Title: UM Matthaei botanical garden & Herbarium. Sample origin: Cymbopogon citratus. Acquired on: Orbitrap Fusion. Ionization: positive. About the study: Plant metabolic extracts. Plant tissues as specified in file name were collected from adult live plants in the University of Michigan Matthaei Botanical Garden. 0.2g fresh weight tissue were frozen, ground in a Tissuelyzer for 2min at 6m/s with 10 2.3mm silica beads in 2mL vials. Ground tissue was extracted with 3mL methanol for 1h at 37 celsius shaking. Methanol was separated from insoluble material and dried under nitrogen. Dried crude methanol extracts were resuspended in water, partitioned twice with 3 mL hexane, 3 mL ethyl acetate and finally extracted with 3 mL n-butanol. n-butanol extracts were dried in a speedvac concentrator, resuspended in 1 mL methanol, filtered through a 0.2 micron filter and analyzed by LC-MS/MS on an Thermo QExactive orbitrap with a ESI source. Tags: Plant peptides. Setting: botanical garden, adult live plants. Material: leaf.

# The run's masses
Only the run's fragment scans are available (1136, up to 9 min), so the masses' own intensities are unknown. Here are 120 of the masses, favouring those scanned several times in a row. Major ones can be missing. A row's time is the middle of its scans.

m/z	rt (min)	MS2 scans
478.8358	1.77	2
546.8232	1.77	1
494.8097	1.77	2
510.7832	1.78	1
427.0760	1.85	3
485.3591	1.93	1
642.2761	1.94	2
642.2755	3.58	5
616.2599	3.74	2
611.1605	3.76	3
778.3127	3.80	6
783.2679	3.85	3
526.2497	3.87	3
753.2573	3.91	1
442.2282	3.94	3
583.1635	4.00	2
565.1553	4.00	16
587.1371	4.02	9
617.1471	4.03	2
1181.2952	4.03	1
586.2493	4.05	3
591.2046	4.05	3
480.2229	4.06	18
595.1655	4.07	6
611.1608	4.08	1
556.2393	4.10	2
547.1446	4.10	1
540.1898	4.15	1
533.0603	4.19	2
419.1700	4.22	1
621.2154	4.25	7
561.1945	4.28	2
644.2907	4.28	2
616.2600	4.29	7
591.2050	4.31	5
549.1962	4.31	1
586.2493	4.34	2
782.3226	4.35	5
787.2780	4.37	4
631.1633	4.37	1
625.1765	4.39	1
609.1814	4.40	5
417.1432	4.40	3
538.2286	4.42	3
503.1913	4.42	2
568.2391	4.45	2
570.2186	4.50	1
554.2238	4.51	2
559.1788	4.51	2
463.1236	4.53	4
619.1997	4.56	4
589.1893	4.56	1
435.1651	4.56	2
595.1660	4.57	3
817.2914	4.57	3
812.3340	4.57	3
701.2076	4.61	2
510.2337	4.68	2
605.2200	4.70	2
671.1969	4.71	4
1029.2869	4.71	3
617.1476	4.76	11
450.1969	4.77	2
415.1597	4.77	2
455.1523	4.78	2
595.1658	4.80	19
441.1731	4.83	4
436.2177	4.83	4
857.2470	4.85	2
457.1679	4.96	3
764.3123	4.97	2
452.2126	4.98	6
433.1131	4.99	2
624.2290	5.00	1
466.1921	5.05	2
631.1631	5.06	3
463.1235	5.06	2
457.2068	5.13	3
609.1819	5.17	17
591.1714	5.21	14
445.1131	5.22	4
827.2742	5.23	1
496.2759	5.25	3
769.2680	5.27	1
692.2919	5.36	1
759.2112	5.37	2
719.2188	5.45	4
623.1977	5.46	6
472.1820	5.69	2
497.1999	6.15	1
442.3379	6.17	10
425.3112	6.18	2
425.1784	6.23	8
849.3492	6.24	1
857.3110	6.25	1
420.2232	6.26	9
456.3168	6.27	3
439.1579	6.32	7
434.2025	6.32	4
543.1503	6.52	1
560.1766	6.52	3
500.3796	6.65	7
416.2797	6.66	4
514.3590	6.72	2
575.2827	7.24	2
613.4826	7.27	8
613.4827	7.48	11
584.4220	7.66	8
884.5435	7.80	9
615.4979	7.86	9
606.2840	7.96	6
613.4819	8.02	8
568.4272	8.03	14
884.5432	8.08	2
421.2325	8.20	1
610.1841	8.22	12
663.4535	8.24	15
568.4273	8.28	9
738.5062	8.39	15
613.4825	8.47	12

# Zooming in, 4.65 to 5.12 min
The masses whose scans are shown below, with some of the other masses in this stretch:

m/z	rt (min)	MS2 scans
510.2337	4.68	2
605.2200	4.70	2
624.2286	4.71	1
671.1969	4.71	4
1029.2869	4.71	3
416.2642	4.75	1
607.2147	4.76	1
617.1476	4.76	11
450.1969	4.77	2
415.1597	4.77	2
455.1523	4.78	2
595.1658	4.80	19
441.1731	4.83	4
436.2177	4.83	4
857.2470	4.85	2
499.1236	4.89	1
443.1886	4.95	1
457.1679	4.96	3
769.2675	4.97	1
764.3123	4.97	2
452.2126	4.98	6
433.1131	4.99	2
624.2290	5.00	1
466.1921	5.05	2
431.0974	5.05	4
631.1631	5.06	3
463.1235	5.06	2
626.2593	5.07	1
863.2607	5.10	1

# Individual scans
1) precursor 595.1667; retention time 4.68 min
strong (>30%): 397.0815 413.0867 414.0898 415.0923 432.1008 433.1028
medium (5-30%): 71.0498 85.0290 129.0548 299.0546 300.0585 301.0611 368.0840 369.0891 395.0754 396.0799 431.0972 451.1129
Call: Composition C27H31O15+; not identified further. A better scan would help confirm this. Much of the strong signal is not assigned to this ion.

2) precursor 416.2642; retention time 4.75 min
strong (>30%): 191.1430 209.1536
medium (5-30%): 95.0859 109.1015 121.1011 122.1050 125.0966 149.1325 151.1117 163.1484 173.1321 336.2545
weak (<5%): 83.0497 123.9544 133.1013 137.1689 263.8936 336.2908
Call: Ion C21H38NO7+, likely [M+NH4]+ of C21H34O7; structure open.
Fragment ions: 95.0859 = C7H11+; 109.1015 = C8H13+; 121.1011 = C9H13+; 125.0966 = C8H13O+; 149.1325 = C11H17+; 151.1117 = C10H15O+; 163.1484 = C12H19+; 173.1321 = C13H17+; 191.1430 = C13H19O+; 209.1536 = C13H21O2+; 336.2545 = C20H34NO3+ loss of CH4O4

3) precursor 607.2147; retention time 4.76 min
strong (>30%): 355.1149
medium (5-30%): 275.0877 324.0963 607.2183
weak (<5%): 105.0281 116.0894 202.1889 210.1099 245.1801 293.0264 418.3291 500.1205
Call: Formula: undetermined. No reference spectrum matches.

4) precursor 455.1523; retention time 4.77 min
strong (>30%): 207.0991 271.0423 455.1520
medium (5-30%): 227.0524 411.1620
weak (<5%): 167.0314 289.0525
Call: Ion C19H28NaO11+, likely [M+Na]+ of C19H28O11; structure open.
Fragment ions: 207.0991 = C10H16NaO3+; 227.0524 = C8H12NaO6+; 271.0423 = C9H12NaO8+ loss of C10H16O3; 411.1620 = C18H28NaO9+ loss of CO2; 455.1520 = precursor

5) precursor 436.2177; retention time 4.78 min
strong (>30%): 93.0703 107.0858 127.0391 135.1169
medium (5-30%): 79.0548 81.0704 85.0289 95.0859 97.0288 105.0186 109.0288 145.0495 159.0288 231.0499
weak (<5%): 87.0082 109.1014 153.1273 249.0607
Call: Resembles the [M+NH4]+ spectrum of 2-(hydroxymethyl)-6-[4-(hydroxymethyl)-1-propan-2-ylcyclohex-3-en-1-yl]oxyoxane-3,4,5-triol (CC(C)C1(OC2OC(CO)C(O)C(O)C2O)CC=C(CO)CC1, m/z 350.2173); the precursor differs by +C3H2O3. That gives C19H30O10 ([M+NH4]+). Probably a malonyl group added; the site is not known. The formula is firmer than the structure.
Fragment ions: 79.0548 = C6H7+; 81.0704 = C6H9+; 85.0289 = C4H5O2+; 93.0703 = C7H9+; 95.0859 = C7H11+; 97.0288 = C5H5O2+; 107.0858 = C8H11+; 109.0288 = C6H5O2+; 109.1014 = C8H13+; 127.0391 = C6H7O3+; 135.1169 = C10H15+; 145.0495 = C6H9O4+; 153.1273 = C10H17O+; 159.0288 = C6H7O5+; 231.0499 = C9H11O7+; 249.0607 = C9H13O8+ loss of C10H21NO2

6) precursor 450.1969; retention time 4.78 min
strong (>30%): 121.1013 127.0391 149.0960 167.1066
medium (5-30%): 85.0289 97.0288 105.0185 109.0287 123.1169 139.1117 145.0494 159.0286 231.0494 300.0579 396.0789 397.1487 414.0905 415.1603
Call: Elutes with scan 4, and the two masses fit one molecule, C19H28O11, as [M+Na]+ there and [M+NH4]+ here. That would make the ion C19H32NO11+.
Fragment ions: 85.0289 = C4H5O2+; 97.0288 = C5H5O2+; 105.0185 = C3H5O4+; 109.0287 = C6H5O2+; 121.1013 = C9H13+; 123.1169 = C9H15+; 127.0391 = C6H7O3+; 139.1117 = C9H15O+; 145.0494 = C6H9O4+; 149.0960 = C10H13O+; 159.0286 = C6H7O5+; 167.1066 = C10H15O2+; 231.0494 = C9H11O7+; 300.0579 = C8H14NO11+ loss of C11H18; 397.1487 = C19H25O9+ loss of 2 H2O + NH3; 415.1603 = C19H27O10+ loss of H2O + NH3

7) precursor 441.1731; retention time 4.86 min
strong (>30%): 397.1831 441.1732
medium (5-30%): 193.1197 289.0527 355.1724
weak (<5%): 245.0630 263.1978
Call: Elutes with scan 5, and together they fit one molecule, C19H30O10, as [M+NH4]+ there and [M+Na]+ here. The ion is then C19H30NaO10+.
Fragment ions: 193.1197 = C10H18NaO2+; 289.0527 = C9H14NaO9+ loss of C10H16O; 355.1724 = C16H28NaO7+ loss of C3H2O3; 397.1831 = C18H30NaO8+ loss of CO2; 441.1732 = precursor

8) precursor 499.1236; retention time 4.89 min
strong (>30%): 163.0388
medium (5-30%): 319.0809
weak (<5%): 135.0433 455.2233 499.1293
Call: [M+H-H2O]+ of C25H24O12: Isochlorogenic acid A, O=C(C=Cc1ccc(O)c(O)c1)OC1CC(O)(C(=O)O)CC(OC(=O)C=Cc2ccc(O)c(O)c2)C1O, or an isomer much like it. Class: Organooxygen compounds.
Structure candidates, most likely first: Isochlorogenic acid A, O=C(C=Cc1ccc(O)c(O)c1)OC1CC(O)(C(=O)O)CC(OC(=O)C=Cc2ccc(O)c(O)c2)C1O as [M+H-H2O]+ (40%); 3,4-di-O-caffeoylquinic acid, O=C(C=Cc1ccc(O)c(O)c1)OC1CC(O)(C(=O)O)CC(O)C1OC(=O)C=Cc1ccc(O)c(O)c1 as [M+H-H2O]+ (6%); Cynarin, O=C(C=Cc1ccc(O)c(O)c1)OC1CC(OC(=O)C=Cc2ccc(O)c(O)c2)(C(=O)O)CC(O)C1O as [M+H-H2O]+ (6%); 3,4-Dicaffeoyl-1,5-quinolactone, O=C(C=Cc1ccc(O)c(O)c1)OC1CC2(O)CC(OC2=O)C1OC(=O)C=Cc1ccc(O)c(O)c1 as [M+H]+ (5%); something else (43%)
Fragment ions: 163.0388 = C9H7O3+; 319.0809 = C16H15O7+ loss of C9H8O4; 499.1293 = precursor

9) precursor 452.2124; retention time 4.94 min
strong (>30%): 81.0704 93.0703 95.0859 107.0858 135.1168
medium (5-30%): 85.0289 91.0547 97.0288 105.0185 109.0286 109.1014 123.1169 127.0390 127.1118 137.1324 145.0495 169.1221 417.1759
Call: Ion C19H34NO11+, likely [M+NH4]+ of C19H30O11; structure open.
Fragment ions: 81.0704 = C6H9+; 85.0289 = C4H5O2+; 91.0547 = C7H7+; 93.0703 = C7H9+; 95.0859 = C7H11+; 97.0288 = C5H5O2+; 105.0185 = C3H5O4+; 107.0858 = C8H11+; 109.0286 = C6H5O2+; 109.1014 = C8H13+; 123.1169 = C9H15+; 127.0390 = C6H7O3+; 127.1118 = C8H15O+; 135.1168 = C10H15+; 137.1324 = C10H17+; 145.0495 = C6H9O4+; 169.1221 = C10H17O2+; 417.1759 = C19H29O10+ loss of H2O + NH3

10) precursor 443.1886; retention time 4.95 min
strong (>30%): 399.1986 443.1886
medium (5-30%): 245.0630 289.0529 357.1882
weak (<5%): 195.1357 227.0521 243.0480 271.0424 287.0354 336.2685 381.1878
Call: Ion C19H32NaO10+, likely [M+Na]+ of C19H32O10; structure open.
Fragment ions: 195.1357 = C10H20NaO2+; 245.0630 = C8H14NaO7+ loss of C11H18O3; 271.0424 = C9H12NaO8+ loss of C10H20O2; 289.0529 = C9H14NaO9+ loss of C10H18O; 357.1882 = C16H30NaO7+ loss of C3H2O3; 399.1986 = C18H32NaO8+ loss of CO2; 443.1886 = precursor

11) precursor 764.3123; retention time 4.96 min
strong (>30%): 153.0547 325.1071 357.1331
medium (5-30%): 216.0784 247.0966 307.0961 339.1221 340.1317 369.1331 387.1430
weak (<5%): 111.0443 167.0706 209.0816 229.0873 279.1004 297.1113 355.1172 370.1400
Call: Ion C37H50NO16+, likely [M+NH4]+ of C37H46O16; structure open. Class: 2-arylbenzofuran flavonoids.
Structure candidates for C37H46O16 [M+NH4]+, most likely first: COc1cc(C(O)C(CO)Oc2c(OC)cc(C3Oc4c(OC)cc(C=CCO)cc4C3COC3OC(CO)C(O)C(O)C3O)cc2OC)ccc1O (13%); COc1cc(C(O)C(CO)Oc2c(OC)cc(C3Oc4c(OC)cc(C=CCO)cc4C3CO)cc2OC)ccc1OC1OC(CO)C(O)C(O)C1O (in silico) (3%); something else (84%)
Fragment ions: 111.0443 = C6H7O2+; 153.0547 = C8H9O3+; 247.0966 = C14H15O4+; 307.0961 = C19H15O4+; 325.1071 = C19H17O5+; 339.1221 = C20H19O5+; 357.1331 = C20H21O6+; 369.1331 = C21H21O6+; 387.1430 = C21H23O7+

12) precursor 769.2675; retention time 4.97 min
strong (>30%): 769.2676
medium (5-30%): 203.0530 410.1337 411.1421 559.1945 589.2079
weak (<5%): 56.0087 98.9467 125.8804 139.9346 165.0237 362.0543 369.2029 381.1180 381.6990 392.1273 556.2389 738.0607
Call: Comes out with scan 11, and the two masses fit one molecule, C37H46O16, as [M+NH4]+ there and [M+Na]+ here. The ion is then C37H46NaO16+.
Fragment ions: 203.0530 = C6H12NaO6+; 369.2029 = C21H30NaO4+; 410.1337 = C21H23NaO7+•; 556.2389 = C23H40O15+•; 559.1945 = C30H32NaO9+; 589.2079 = C31H34NaO10+ loss of C6H12O6; 769.2676 = precursor

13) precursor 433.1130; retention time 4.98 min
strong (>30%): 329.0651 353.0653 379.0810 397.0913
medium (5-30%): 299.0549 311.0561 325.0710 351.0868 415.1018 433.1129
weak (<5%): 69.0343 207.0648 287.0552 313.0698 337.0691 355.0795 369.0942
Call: Composition C21H21O10+; not identified further.
Fragment ions: 69.0343 = C4H5O+; 287.0552 = C15H11O6+ loss of C6H10O4; 299.0549 = C16H11O6+ loss of C5H10O4; 311.0561 = C17H11O6+ loss of C4H10O4; 325.0710 = C18H13O6+ loss of C3H8O4; 329.0651 = C17H13O7+ loss of C4H8O3; 351.0868 = C20H15O6+; 353.0653 = C19H13O7+; 379.0810 = C21H15O7+ loss of 3 H2O; 397.0913 = C21H17O8+ loss of 2 H2O; 415.1018 = C21H19O9+ loss of H2O; 433.1129 = precursor

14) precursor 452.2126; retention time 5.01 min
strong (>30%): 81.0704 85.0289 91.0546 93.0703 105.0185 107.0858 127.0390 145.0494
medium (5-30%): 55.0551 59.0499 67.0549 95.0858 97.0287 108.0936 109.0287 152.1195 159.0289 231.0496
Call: Ion C19H34NO11+, likely [M+NH4]+ of C19H30O11; structure open.
Fragment ions: 55.0551 = C4H7+; 59.0499 = C3H7O+; 67.0549 = C5H7+; 81.0704 = C6H9+; 85.0289 = C4H5O2+; 91.0546 = C7H7+; 93.0703 = C7H9+; 95.0858 = C7H11+; 97.0287 = C5H5O2+; 105.0185 = C3H5O4+; 107.0858 = C8H11+; 109.0287 = C6H5O2+; 127.0390 = C6H7O3+; 145.0494 = C6H9O4+; 159.0289 = C6H7O5+; 231.0496 = C9H11O7+

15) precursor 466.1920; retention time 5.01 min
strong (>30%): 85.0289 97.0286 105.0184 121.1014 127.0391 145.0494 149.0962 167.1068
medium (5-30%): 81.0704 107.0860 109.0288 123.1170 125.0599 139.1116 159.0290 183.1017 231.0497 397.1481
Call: Ion C19H32NO12+, likely [M+NH4]+ of C19H28O12; structure open.
Fragment ions: 81.0704 = C6H9+; 85.0289 = C4H5O2+; 97.0286 = C5H5O2+; 105.0184 = C3H5O4+; 107.0860 = C8H11+; 109.0288 = C6H5O2+; 121.1014 = C9H13+; 123.1170 = C9H15+; 125.0599 = C7H9O2+; 127.0391 = C6H7O3+; 139.1116 = C9H15O+; 145.0494 = C6H9O4+; 149.0962 = C10H13O+; 159.0290 = C6H7O5+; 167.1068 = C10H15O2+; 183.1017 = C10H15O3+; 231.0497 = C9H11O7+

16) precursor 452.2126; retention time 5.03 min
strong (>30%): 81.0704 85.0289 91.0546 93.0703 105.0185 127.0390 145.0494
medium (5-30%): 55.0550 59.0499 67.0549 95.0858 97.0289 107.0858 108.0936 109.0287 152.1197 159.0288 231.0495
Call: Ion C19H34NO11+, likely [M+NH4]+ of C19H30O11; structure open.
Fragment ions: 55.0550 = C4H7+; 59.0499 = C3H7O+; 67.0549 = C5H7+; 81.0704 = C6H9+; 85.0289 = C4H5O2+; 91.0546 = C7H7+; 93.0703 = C7H9+; 95.0858 = C7H11+; 97.0289 = C5H5O2+; 105.0185 = C3H5O4+; 107.0858 = C8H11+; 109.0287 = C6H5O2+; 127.0390 = C6H7O3+; 145.0494 = C6H9O4+; 159.0288 = C6H7O5+; 231.0495 = C9H11O7+

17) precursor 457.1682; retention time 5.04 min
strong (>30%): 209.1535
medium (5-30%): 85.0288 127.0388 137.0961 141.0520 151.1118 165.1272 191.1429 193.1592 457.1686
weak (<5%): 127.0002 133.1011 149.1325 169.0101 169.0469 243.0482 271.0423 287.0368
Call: Elutes with scan 9, and together they fit one molecule, C19H30O11, as [M+NH4]+ there and [M+Na]+ here. The ion is then C19H30NaO11+.
Fragment ions: 85.0288 = C4H5O2+; 127.0388 = C6H7O3+; 133.1011 = C10H13+; 137.0961 = C9H13O+; 141.0520 = C5H10NaO3+; 149.1325 = C11H17+; 151.1118 = C10H15O+; 165.1272 = C11H17O+; 169.0101 = C5H6NaO5+; 169.0469 = C6H10NaO4+; 191.1429 = C13H19O+; 193.1592 = C13H21O+; 209.1535 = C13H21O2+; 243.0482 = C8H12NaO7+; 271.0423 = C9H12NaO8+ loss of C10H18O3; 287.0368 = C9H12NaO9+ loss of C10H18O2; 457.1686 = precursor

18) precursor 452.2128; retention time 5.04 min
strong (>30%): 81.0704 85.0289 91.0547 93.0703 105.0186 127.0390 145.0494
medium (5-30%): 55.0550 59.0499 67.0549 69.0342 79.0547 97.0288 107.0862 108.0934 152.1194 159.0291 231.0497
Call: Ion C19H34NO11+, likely [M+NH4]+ of C19H30O11; structure open.
Fragment ions: 55.0550 = C4H7+; 59.0499 = C3H7O+; 67.0549 = C5H7+; 69.0342 = C4H5O+; 79.0547 = C6H7+; 81.0704 = C6H9+; 85.0289 = C4H5O2+; 91.0547 = C7H7+; 93.0703 = C7H9+; 97.0288 = C5H5O2+; 105.0186 = C3H5O4+; 107.0862 = C8H11+; 127.0390 = C6H7O3+; 145.0494 = C6H9O4+; 159.0291 = C6H7O5+; 231.0497 = C9H11O7+

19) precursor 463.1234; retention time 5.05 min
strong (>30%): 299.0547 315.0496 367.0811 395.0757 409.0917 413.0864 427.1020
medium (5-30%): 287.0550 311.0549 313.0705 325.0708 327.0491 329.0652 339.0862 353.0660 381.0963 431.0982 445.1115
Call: Composition C22H23O11+; not identified further.
Fragment ions: 287.0550 = C15H11O6+ loss of C7H12O5; 299.0547 = C16H11O6+ loss of C6H12O5; 311.0549 = C17H11O6+ loss of C5H12O5; 313.0705 = C17H13O6+ loss of C5H10O5; 315.0496 = C16H11O7+ loss of C6H12O4; 325.0708 = C18H13O6+ loss of C4H10O5; 327.0491 = C17H11O7+ loss of C5H12O4; 329.0652 = C17H13O7+ loss of C5H10O4; 339.0862 = C19H15O6+ loss of C3H8O5; 353.0660 = C19H13O7+; 367.0811 = C20H15O7+; 381.0963 = C21H17O7+; 395.0757 = C21H15O8+; 409.0917 = C22H17O8+ loss of 3 H2O; 413.0864 = C21H17O9+; 427.1020 = C22H19O9+ loss of 2 H2O; 431.0982 = C21H19O10+ loss of CH4O; 445.1115 = C22H21O10+ loss of H2O

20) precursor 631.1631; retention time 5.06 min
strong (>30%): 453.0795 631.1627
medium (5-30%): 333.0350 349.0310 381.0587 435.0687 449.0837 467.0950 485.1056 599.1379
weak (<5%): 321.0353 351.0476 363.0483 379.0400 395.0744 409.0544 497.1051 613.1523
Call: Ion C28H32NaO15+, likely [M+Na]+ of C28H32O15; structure open.
Fragment ions: 349.0310 = C17H10NaO7+; 351.0476 = C17H12NaO7+; 381.0587 = C18H14NaO8+; 395.0744 = C19H16NaO8+; 435.0687 = C21H16NaO9+ loss of C7H16O6; 449.0837 = C22H18NaO9+ loss of C6H14O6; 453.0795 = C21H18NaO10+ loss of C7H14O5; 467.0950 = C22H20NaO10+ loss of C6H12O5; 485.1056 = C22H22NaO11+ loss of C6H10O4; 599.1379 = C27H28NaO14+ loss of CH4O; 613.1523 = C28H30NaO14+ loss of H2O; 631.1627 = precursor

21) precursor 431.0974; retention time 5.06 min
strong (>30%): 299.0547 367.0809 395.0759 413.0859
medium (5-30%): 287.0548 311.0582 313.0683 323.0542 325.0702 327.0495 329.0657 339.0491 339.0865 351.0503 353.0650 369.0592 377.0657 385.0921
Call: Composition C21H19O10+; not identified further. Class: Flavonoids. May be an in-source fragment.
Fragment ions: 287.0548 = C15H11O6+ loss of C6H8O4; 299.0547 = C16H11O6+ loss of C5H8O4; 323.0542 = C18H11O6+ loss of C3H8O4; 325.0702 = C18H13O6+ loss of C3H6O4; 327.0495 = C17H11O7+ loss of C4H8O3; 329.0657 = C17H13O7+ loss of C4H6O3; 339.0491 = C18H11O7+ loss of C3H8O3; 339.0865 = C19H15O6+ loss of C2H4O4; 351.0503 = C19H11O7+; 353.0650 = C19H13O7+ loss of C2H6O3; 367.0809 = C20H15O7+ loss of CH2O2 + H2O; 369.0592 = C19H13O8+ loss of C2H6O2; 377.0657 = C21H13O7+ loss of 3 H2O; 385.0921 = C20H17O8+ loss of CH2O2; 395.0759 = C21H15O8+ loss of 2 H2O; 413.0859 = C21H17O9+ loss of H2O

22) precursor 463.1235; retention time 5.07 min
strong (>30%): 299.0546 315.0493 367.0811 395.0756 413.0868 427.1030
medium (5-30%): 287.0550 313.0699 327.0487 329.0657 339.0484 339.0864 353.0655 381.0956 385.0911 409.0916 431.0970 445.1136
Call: Composition C22H23O11+; not identified further.
Fragment ions: 287.0550 = C15H11O6+ loss of C7H12O5; 299.0546 = C16H11O6+ loss of C6H12O5; 313.0699 = C17H13O6+ loss of C5H10O5; 315.0493 = C16H11O7+ loss of C6H12O4; 327.0487 = C17H11O7+ loss of C5H12O4; 329.0657 = C17H13O7+ loss of C5H10O4; 339.0864 = C19H15O6+ loss of C3H8O5; 353.0655 = C19H13O7+; 367.0811 = C20H15O7+; 381.0956 = C21H17O7+; 385.0911 = C20H17O8+ loss of C2H6O3; 395.0756 = C21H15O8+; 409.0916 = C22H17O8+ loss of 3 H2O; 413.0868 = C21H17O9+; 427.1030 = C22H19O9+ loss of 2 H2O; 431.0970 = C21H19O10+ loss of CH4O; 445.1136 = C22H21O10+ loss of H2O

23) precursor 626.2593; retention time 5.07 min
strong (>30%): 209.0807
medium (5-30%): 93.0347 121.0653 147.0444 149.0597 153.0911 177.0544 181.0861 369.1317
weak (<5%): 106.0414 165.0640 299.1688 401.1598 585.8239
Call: Tentative composition C33H40NO11+.
Fragment ions: 121.0653 = C8H9O+; 147.0444 = C9H7O2+; 149.0597 = C9H9O2+; 153.0911 = C9H13O2+; 177.0544 = C10H9O3+; 181.0861 = C10H13O3+; 209.0807 = C11H13O4+; 369.1317 = C21H21O6+; 401.1598 = C22H25O7+

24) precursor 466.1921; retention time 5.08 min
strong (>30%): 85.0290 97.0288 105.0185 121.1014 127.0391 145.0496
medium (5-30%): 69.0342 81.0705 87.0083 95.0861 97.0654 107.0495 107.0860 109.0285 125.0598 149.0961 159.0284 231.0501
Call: Ion C19H32NO12+, likely [M+NH4]+ of C19H28O12; structure open.
Fragment ions: 69.0342 = C4H5O+; 81.0705 = C6H9+; 85.0290 = C4H5O2+; 87.0083 = C3H3O3+; 95.0861 = C7H11+; 97.0288 = C5H5O2+; 97.0654 = C6H9O+; 105.0185 = C3H5O4+; 107.0495 = C7H7O+; 107.0860 = C8H11+; 109.0285 = C6H5O2+; 121.1014 = C9H13+; 125.0598 = C7H9O2+; 127.0391 = C6H7O3+; 145.0496 = C6H9O4+; 149.0961 = C10H13O+; 159.0284 = C6H7O5+; 231.0501 = C9H11O7+

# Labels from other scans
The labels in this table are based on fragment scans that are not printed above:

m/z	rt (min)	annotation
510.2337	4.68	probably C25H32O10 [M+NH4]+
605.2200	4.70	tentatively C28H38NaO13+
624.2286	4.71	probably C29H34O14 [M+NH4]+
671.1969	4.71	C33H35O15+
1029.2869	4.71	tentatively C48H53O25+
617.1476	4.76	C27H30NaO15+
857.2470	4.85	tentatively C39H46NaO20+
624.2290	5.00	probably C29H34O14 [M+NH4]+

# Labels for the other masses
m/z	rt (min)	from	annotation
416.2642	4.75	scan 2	probably C21H34O7 [M+NH4]+
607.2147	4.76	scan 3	unassigned
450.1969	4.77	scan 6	probably C19H28O11 [M+NH4]+
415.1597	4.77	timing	probably [M+H-H2O]+ of the molecule that gives 450.1969 (C19H28O11)
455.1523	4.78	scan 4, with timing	probably [M+Na]+ of the molecule that gives 450.1969 (C19H28O11)
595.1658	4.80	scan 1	probably C27H31O15+ (the spectrum may be mixed)
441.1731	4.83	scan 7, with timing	probably [M+Na]+ of the molecule that gives 436.2177 (C19H30O10)
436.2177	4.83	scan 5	probably C19H30O10 [M+NH4]+
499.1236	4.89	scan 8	Isochlorogenic acid A or an isomer, C25H24O12 [M+H-H2O]+
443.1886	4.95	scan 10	probably C19H32O10 [M+Na]+
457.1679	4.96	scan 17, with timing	probably [M+Na]+ of the molecule that gives 452.2126 (C19H30O11)
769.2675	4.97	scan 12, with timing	probably [M+Na]+ of the molecule that gives 764.3123 (C37H46O16)
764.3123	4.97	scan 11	probably C37H46O16 [M+NH4]+
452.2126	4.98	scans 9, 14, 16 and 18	probably C19H30O11 [M+NH4]+
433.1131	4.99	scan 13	C21H21O10+
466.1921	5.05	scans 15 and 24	probably C19H28O12 [M+NH4]+
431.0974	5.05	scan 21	C21H19O10+
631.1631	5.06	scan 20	probably C28H32O15 [M+Na]+
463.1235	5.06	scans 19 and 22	C22H23O11+
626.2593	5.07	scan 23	tentatively C33H40NO11+
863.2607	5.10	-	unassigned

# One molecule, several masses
- At 4.77 min, 3 masses probably come from one molecule, C19H28O11: 450.1969 [M+NH4]+, 455.1523 [M+Na]+ and 415.1597 [M+H-H2O]+.
- At 4.83 min, 2 masses probably come from one molecule, C19H30O10: 436.2177 [M+NH4]+ and 441.1731 [M+Na]+.
- At 4.97 min, 2 masses probably come from one molecule, C37H46O16: 764.3123 [M+NH4]+ and 769.2675 [M+Na]+.
- At 4.98 min, 2 masses probably come from one molecule, C19H30O11: 452.2126 [M+NH4]+ and 457.1679 [M+Na]+.